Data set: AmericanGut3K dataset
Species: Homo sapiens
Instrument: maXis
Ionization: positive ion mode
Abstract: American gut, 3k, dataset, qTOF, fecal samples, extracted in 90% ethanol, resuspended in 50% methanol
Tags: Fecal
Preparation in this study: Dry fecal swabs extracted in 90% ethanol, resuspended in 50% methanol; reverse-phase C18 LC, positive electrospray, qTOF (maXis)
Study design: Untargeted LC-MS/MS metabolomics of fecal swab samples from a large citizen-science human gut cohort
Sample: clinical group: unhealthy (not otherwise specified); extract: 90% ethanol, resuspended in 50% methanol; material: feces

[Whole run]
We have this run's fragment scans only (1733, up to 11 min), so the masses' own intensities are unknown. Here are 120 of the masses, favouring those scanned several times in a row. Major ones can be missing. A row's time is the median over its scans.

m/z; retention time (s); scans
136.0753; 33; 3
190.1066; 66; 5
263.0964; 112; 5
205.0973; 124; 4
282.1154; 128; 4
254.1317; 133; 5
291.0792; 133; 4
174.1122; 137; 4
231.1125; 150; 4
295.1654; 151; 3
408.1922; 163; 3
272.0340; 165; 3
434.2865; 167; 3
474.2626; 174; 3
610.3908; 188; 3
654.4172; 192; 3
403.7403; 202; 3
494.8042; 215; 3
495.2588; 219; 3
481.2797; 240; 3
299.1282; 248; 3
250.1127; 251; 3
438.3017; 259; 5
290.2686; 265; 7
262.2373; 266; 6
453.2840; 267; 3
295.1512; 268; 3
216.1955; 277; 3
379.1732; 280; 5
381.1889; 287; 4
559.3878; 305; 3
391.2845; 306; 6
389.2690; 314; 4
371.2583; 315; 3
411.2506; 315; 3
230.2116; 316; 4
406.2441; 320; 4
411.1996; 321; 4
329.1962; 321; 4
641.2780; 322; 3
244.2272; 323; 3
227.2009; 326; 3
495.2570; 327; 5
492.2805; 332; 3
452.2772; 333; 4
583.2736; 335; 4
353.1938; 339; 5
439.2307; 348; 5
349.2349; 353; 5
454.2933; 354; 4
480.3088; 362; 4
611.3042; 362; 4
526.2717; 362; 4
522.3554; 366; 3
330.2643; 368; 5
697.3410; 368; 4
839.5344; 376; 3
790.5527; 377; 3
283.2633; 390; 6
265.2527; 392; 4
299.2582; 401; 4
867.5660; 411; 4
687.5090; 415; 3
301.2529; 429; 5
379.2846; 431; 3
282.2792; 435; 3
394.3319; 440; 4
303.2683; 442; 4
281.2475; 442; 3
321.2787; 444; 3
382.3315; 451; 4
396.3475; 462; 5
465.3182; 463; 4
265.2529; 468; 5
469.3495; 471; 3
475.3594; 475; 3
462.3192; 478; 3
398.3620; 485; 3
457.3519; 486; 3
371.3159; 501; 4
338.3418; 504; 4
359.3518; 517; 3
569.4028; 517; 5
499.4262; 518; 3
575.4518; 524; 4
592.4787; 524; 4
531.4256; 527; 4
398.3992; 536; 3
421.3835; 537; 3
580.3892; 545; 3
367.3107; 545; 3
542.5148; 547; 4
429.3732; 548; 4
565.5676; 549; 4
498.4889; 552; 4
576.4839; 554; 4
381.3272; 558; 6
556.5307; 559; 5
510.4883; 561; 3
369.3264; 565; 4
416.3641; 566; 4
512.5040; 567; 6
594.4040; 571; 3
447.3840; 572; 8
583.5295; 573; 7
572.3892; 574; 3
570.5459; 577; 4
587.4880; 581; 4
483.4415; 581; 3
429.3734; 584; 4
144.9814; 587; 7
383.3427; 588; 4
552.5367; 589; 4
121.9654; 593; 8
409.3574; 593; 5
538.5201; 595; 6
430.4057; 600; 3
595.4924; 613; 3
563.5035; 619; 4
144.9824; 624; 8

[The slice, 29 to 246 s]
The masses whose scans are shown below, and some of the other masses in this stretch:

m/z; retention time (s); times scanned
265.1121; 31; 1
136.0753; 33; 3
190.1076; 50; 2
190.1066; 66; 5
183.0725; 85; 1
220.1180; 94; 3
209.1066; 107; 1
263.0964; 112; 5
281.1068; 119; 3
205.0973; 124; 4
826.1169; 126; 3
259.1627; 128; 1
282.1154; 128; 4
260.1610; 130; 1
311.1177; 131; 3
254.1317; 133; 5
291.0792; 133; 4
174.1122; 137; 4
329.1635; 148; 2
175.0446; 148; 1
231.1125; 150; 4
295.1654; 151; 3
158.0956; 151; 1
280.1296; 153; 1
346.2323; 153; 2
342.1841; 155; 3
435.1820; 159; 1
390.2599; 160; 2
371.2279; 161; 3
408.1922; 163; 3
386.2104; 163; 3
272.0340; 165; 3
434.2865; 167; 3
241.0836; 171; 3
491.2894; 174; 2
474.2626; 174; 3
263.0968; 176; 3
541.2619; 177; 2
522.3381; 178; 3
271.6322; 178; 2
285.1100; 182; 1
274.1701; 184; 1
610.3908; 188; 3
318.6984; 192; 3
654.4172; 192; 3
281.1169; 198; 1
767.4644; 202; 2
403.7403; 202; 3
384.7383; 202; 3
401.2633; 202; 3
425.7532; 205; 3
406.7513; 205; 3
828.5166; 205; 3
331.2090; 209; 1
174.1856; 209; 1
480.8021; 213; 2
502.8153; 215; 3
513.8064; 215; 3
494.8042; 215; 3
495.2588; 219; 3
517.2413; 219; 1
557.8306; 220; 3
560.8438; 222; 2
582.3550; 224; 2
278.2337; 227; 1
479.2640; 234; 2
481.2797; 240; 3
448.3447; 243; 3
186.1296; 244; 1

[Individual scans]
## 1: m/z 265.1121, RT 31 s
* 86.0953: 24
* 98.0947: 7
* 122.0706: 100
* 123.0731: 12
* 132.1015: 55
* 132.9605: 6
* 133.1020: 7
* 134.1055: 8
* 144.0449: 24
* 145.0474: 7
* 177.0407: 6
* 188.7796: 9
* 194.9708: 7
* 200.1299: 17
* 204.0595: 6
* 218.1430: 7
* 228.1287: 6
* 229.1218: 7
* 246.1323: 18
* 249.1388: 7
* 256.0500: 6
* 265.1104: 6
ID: Best ion formula, uncertain: C12H17N4OS+. (p = 0.88). Likely class: Diazines.
Annotated peaks: 86.0953 = C5H12N+ | 122.0706 = C6H8N3+ | 144.0449 = C9H6NO+ | 265.1104 = precursor

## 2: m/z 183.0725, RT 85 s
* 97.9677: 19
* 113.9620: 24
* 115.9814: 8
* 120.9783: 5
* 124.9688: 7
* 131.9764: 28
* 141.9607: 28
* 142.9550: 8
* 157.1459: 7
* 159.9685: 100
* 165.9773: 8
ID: Reads as inorganic or metal-containing ion. (p = 0.80)

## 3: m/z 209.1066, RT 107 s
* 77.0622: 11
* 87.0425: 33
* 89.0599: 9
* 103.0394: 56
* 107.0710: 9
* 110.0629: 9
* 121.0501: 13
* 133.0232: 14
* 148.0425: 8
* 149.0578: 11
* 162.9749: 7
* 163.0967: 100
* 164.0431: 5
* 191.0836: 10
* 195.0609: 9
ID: By mass alone: 89.0599 C4H9O2+.

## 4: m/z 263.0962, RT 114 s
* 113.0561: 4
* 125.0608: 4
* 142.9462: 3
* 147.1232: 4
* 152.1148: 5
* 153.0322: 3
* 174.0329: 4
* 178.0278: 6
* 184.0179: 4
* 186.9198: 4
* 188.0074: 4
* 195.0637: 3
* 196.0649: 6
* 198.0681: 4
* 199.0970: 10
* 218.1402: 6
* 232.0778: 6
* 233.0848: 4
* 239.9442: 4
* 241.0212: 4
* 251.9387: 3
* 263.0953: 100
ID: C12H14N4OS, seen as [M+H]+; assigned to Thiochrome, CC1=C(CCO)SC2=Nc3nc(C)ncc3CN21.

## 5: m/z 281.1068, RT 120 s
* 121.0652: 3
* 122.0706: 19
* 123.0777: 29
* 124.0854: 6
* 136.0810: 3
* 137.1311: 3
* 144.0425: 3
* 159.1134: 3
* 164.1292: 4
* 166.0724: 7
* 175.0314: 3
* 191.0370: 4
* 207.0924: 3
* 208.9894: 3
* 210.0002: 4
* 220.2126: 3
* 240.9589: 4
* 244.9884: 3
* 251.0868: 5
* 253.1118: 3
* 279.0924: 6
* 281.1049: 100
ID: Best ion formula, uncertain: C12H17N4O2S+.

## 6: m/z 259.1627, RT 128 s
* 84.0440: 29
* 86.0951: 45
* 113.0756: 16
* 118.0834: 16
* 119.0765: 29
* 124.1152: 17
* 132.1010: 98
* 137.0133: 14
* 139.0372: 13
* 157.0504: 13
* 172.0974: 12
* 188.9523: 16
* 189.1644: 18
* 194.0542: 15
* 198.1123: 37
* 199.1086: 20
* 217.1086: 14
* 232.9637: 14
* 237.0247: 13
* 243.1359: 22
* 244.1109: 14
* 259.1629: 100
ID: Unknown.

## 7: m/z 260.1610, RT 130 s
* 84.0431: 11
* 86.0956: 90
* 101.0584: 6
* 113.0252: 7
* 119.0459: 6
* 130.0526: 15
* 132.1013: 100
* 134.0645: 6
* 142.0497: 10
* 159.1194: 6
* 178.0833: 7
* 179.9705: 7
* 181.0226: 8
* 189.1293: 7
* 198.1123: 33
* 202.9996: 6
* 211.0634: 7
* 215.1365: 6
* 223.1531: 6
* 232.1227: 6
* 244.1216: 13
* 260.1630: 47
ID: Best ion formula, uncertain: C11H22N3O4+. (p = 0.55). Likely class: Carboxylic acids and derivatives.
Annotated peaks: 86.0956 = C5H12N+ | 130.0526 = C8H6N2+• | 132.1013 = C6H14NO2+ | 142.0497 = C6H8NO3+ | 198.1123 = C10H16NO3+ loss of CH6N2O

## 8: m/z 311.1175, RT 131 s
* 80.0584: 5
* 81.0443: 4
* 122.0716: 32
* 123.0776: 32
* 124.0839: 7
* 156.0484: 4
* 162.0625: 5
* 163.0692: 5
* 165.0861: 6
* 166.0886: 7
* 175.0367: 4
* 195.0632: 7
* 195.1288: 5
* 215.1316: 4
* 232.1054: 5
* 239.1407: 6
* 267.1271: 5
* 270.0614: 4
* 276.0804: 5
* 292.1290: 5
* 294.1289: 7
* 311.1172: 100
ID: Mass differences fit H2O + NH3 to 276.0804, CO2 to 267.1271. By mass alone: 81.0443 C4H5N2+.

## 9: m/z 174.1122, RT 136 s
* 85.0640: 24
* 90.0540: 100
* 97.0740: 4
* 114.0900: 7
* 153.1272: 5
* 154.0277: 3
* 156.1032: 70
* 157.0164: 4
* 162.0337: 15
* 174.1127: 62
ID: Best ion formula, uncertain: C8H16NO3+. This scan alone may not settle the call. (p = 0.64).
Ranked candidates for C8H15NO3 [M+H]+: swainsonine, OC1CN2CCCC(O)C2C1O, p=27% | 1-(hydroxymethyl)-2,3,5,6,7,8-hexahydropyrrolizine-1,2-diol, OCC1(O)C(O)CN2CCCC21, p=3% | 1,2,3,5,6,7,8,8a-octahydroindolizine-1,7,8-triol, OC1CCN2CCC(O)C2C1O, p=3% | not listed, p=67%
Annotated peaks: 85.0640 = C5H9O+ loss of C3H7NO2 | 90.0540 = C3H8NO2+ loss of C5H8O | 174.1127 = precursor

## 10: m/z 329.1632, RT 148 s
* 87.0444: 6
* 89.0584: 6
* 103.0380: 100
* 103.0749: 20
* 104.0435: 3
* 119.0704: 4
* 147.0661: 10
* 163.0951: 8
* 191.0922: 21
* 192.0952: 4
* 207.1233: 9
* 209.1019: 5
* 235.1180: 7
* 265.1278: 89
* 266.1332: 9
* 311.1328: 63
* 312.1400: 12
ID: By mass alone: 103.0749 C5H11O2+.

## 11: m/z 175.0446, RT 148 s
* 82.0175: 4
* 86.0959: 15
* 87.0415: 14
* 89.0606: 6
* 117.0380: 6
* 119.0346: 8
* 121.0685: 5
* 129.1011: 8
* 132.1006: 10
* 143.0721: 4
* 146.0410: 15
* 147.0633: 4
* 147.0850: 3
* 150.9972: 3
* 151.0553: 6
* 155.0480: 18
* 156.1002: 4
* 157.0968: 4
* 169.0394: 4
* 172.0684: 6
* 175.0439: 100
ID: No confident match or formula.

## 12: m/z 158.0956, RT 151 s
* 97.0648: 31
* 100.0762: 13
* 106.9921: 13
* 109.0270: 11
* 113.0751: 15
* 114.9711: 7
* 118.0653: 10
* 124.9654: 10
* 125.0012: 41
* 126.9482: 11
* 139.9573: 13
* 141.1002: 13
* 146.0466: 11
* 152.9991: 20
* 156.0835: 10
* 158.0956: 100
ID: By mass alone: 118.0653 C8H8N+, 97.0648 C6H9O+.

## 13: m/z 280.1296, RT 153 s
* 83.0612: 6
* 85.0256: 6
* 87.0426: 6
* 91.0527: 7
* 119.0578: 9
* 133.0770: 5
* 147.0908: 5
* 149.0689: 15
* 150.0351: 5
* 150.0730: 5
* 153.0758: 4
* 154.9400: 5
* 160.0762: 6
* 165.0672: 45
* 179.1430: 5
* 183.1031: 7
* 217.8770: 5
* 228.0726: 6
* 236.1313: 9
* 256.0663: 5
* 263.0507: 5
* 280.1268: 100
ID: By mass alone: 147.0908 C9H11N2+.

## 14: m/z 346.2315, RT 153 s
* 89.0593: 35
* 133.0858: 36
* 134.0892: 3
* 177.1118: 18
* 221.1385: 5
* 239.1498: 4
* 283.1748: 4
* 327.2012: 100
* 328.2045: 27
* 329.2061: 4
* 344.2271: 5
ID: By mass alone: 133.0858 C6H13O3+, 89.0593 C4H9O2+. Often a marker: 133.0858 (polyethylene glycol unit), 89.0593 (polyethylene glycol unit); isomers are possible.

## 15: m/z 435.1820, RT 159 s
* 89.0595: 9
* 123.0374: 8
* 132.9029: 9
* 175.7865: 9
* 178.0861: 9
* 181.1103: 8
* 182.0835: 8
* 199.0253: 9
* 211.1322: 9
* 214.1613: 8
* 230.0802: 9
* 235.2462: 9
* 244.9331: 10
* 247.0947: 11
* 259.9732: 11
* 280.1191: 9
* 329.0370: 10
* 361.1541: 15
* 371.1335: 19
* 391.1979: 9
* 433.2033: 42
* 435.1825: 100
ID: By mass alone: 89.0595 C4H9O2+. Often a marker: 89.0595 (polyethylene glycol unit); isomers are possible.

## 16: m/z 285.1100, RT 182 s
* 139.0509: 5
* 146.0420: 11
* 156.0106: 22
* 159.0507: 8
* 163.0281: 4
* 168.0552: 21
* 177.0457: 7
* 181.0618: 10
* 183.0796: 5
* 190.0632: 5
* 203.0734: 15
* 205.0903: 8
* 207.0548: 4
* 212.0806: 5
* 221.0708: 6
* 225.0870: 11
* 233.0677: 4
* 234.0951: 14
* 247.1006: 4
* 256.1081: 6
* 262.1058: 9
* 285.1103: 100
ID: Best ion formula, uncertain: C15H18NaO4+. This scan alone may not settle the call.

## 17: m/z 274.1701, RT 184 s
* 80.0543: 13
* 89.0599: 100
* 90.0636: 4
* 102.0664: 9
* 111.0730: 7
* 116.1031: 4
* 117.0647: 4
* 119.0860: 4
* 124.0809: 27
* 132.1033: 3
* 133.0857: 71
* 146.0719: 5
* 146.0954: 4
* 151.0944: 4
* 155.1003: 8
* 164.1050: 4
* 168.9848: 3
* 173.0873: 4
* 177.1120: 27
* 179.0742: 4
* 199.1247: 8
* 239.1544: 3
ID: By mass alone: 102.0664 C3H8N3O+.

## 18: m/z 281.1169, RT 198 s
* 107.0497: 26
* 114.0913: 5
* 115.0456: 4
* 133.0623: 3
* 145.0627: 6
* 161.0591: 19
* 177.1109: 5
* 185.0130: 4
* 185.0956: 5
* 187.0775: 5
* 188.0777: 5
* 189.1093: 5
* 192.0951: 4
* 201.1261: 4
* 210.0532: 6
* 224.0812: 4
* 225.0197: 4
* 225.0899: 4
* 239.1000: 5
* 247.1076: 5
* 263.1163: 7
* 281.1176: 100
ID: Ion formula C18H17O3+; adduct and structure open.

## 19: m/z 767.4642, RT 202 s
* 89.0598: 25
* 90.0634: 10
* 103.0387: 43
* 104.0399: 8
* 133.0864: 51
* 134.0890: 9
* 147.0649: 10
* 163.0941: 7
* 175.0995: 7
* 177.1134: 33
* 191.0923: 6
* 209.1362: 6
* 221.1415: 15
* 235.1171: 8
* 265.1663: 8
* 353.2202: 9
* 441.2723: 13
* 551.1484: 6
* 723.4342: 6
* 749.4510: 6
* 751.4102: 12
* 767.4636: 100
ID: Best ion formula, uncertain: C34H71O18+. This scan alone may not settle the call.

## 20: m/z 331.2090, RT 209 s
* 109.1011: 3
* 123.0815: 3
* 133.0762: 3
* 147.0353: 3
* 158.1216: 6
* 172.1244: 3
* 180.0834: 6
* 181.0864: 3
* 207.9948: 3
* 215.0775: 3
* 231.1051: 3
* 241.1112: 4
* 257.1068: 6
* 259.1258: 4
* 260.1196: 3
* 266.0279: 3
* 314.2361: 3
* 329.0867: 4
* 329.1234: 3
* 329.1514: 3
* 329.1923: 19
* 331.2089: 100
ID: By mass alone: 133.0762 C8H9N2+, 109.1011 C8H13+.

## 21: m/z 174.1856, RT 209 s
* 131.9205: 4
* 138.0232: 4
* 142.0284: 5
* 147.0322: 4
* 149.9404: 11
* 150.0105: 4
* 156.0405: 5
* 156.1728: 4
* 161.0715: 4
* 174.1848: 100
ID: Best ion formula, uncertain: C10H24NO+. This scan alone may not settle the call.

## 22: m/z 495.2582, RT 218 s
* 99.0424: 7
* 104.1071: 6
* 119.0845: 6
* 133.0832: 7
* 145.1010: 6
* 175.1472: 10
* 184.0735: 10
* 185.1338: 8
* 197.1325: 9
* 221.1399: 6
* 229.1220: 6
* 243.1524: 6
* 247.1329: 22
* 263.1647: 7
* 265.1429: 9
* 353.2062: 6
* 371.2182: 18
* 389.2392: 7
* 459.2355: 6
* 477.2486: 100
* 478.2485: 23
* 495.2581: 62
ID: Ion C26H39O9+, likely [M+H]+ of C26H38O9; structure open. This scan alone may not settle the call. (p = 0.73).
Annotated peaks: 119.0845 = C9H11+ | 145.1010 = C11H13+ | 175.1472 = C13H19+ | 197.1325 = C15H17+ | 229.1220 = C15H17O2+ | 247.1329 = C15H19O3+ | 265.1429 = C15H21O4+ | 459.2355 = C26H35O7+ loss of 2 H2O | 477.2486 = C26H37O8+ loss of H2O | 495.2581 = precursor

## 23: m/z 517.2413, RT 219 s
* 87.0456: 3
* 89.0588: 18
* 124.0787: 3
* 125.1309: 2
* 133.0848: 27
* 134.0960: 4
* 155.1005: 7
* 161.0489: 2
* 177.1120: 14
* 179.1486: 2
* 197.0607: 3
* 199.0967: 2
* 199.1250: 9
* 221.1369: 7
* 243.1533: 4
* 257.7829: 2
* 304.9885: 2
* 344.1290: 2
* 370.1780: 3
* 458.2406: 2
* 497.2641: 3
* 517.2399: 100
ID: Elutes with scan 22, and together they fit one molecule, C26H38O9, as [M+H]+ there and [M+Na]+ here. So this ion is probably C26H38NaO9+.
Annotated peaks: 89.0588 = C4H9O2+ | 133.0848 = C6H13O3+ | 177.1120 = C8H17O4+ | 199.0967 = C10H15O4+ | 221.1369 = C10H21O5+ | 517.2399 = precursor

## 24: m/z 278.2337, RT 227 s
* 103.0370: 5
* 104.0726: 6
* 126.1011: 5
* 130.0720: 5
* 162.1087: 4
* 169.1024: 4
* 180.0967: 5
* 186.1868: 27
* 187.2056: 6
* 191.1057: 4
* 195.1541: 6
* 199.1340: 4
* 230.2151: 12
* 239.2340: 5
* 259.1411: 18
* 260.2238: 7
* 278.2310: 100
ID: Best ion formula, uncertain: C14H32NO4+. This scan alone may not settle the call.

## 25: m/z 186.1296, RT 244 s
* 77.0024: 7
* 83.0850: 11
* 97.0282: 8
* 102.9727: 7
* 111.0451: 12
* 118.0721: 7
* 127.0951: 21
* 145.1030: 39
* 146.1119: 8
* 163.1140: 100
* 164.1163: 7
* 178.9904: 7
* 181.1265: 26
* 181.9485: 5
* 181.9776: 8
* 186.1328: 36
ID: By mass alone: 83.0850 C6H11+.

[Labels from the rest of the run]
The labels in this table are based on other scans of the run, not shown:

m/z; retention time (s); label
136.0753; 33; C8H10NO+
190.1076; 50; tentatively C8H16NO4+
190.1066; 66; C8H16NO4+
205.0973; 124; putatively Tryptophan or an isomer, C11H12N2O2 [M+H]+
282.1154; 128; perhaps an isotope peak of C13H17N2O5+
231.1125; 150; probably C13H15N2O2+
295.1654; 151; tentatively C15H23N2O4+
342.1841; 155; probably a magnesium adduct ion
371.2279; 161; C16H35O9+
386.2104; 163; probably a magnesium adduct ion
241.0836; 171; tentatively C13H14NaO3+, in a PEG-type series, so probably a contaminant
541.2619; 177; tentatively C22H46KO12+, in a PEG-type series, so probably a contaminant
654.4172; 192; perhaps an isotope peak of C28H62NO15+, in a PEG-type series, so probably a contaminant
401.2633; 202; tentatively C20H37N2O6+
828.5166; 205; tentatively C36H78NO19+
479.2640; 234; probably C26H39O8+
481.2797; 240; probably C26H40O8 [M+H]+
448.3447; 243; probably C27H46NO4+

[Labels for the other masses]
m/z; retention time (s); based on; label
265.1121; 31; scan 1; tentatively C12H17N4OS+
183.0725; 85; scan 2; probably an inorganic or metal-containing ion
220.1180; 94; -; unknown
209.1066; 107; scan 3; unknown
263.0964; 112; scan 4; likely Thiochrome, C12H14N4OS [M+H]+
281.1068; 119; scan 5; tentatively C12H17N4O2S+
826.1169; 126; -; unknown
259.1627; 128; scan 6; unknown
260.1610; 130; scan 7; tentatively C11H22N3O4+
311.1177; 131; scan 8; unknown
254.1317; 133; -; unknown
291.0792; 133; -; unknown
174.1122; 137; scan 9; tentatively C8H16NO3+
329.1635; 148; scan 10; unknown
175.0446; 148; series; likely an ethoxylated polymer, one of a series 44.026 Da apart in neutral mass
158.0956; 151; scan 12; unknown
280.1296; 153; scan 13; unknown
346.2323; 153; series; likely an ethoxylated polymer, one of a series 44.026 Da apart in neutral mass
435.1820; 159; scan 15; unknown
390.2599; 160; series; likely an ethoxylated polymer, one of a series 44.026 Da apart in neutral mass
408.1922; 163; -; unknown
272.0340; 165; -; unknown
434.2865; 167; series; likely an ethoxylated polymer, one of a series 44.026 Da apart in neutral mass
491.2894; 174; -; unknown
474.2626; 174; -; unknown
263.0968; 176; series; likely an ethoxylated polymer, one of a series 44.026 Da apart in neutral mass
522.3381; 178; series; likely an ethoxylated polymer, one of a series 44.026 Da apart in neutral mass
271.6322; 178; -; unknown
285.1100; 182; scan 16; tentatively C15H18NaO4+, in a PEG-type series, so probably a contaminant
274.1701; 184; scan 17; unknown
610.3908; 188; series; likely an ethoxylated polymer, one of a series 44.026 Da apart in neutral mass
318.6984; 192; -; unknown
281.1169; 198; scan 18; probably C18H17O3+
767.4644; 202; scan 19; tentatively C34H71O18+
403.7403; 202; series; likely an ethoxylated polymer, one of a series 44.026 Da apart in neutral mass
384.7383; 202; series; likely an ethoxylated polymer, one of a series 44.026 Da apart in neutral mass
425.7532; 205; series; likely an ethoxylated polymer, one of a series 44.026 Da apart in neutral mass
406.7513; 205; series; likely an ethoxylated polymer, one of a series 44.026 Da apart in neutral mass
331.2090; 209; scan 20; unknown
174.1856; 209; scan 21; tentatively C10H24NO+
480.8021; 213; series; likely an ethoxylated polymer, one of a series 44.026 Da apart in neutral mass
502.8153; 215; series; likely an ethoxylated polymer, one of a series 44.026 Da apart in neutral mass
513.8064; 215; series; likely an ethoxylated polymer, one of a series 44.026 Da apart in neutral mass
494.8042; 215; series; likely an ethoxylated polymer, one of a series 44.026 Da apart in neutral mass
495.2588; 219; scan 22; probably C26H38O9 [M+H]+
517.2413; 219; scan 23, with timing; probably [M+Na]+ of the molecule that gives 495.2588 (C26H38O9)
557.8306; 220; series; likely an ethoxylated polymer, one of a series 44.026 Da apart in neutral mass
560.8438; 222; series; likely an ethoxylated polymer, one of a series 44.026 Da apart in neutral mass
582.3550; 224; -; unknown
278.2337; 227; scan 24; tentatively C14H32NO4+
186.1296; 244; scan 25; unknown

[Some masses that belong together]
- At 219 s, 2 masses probably come from one molecule, C26H38O9: 495.2588 [M+H]+ and 517.2413 [M+Na]+.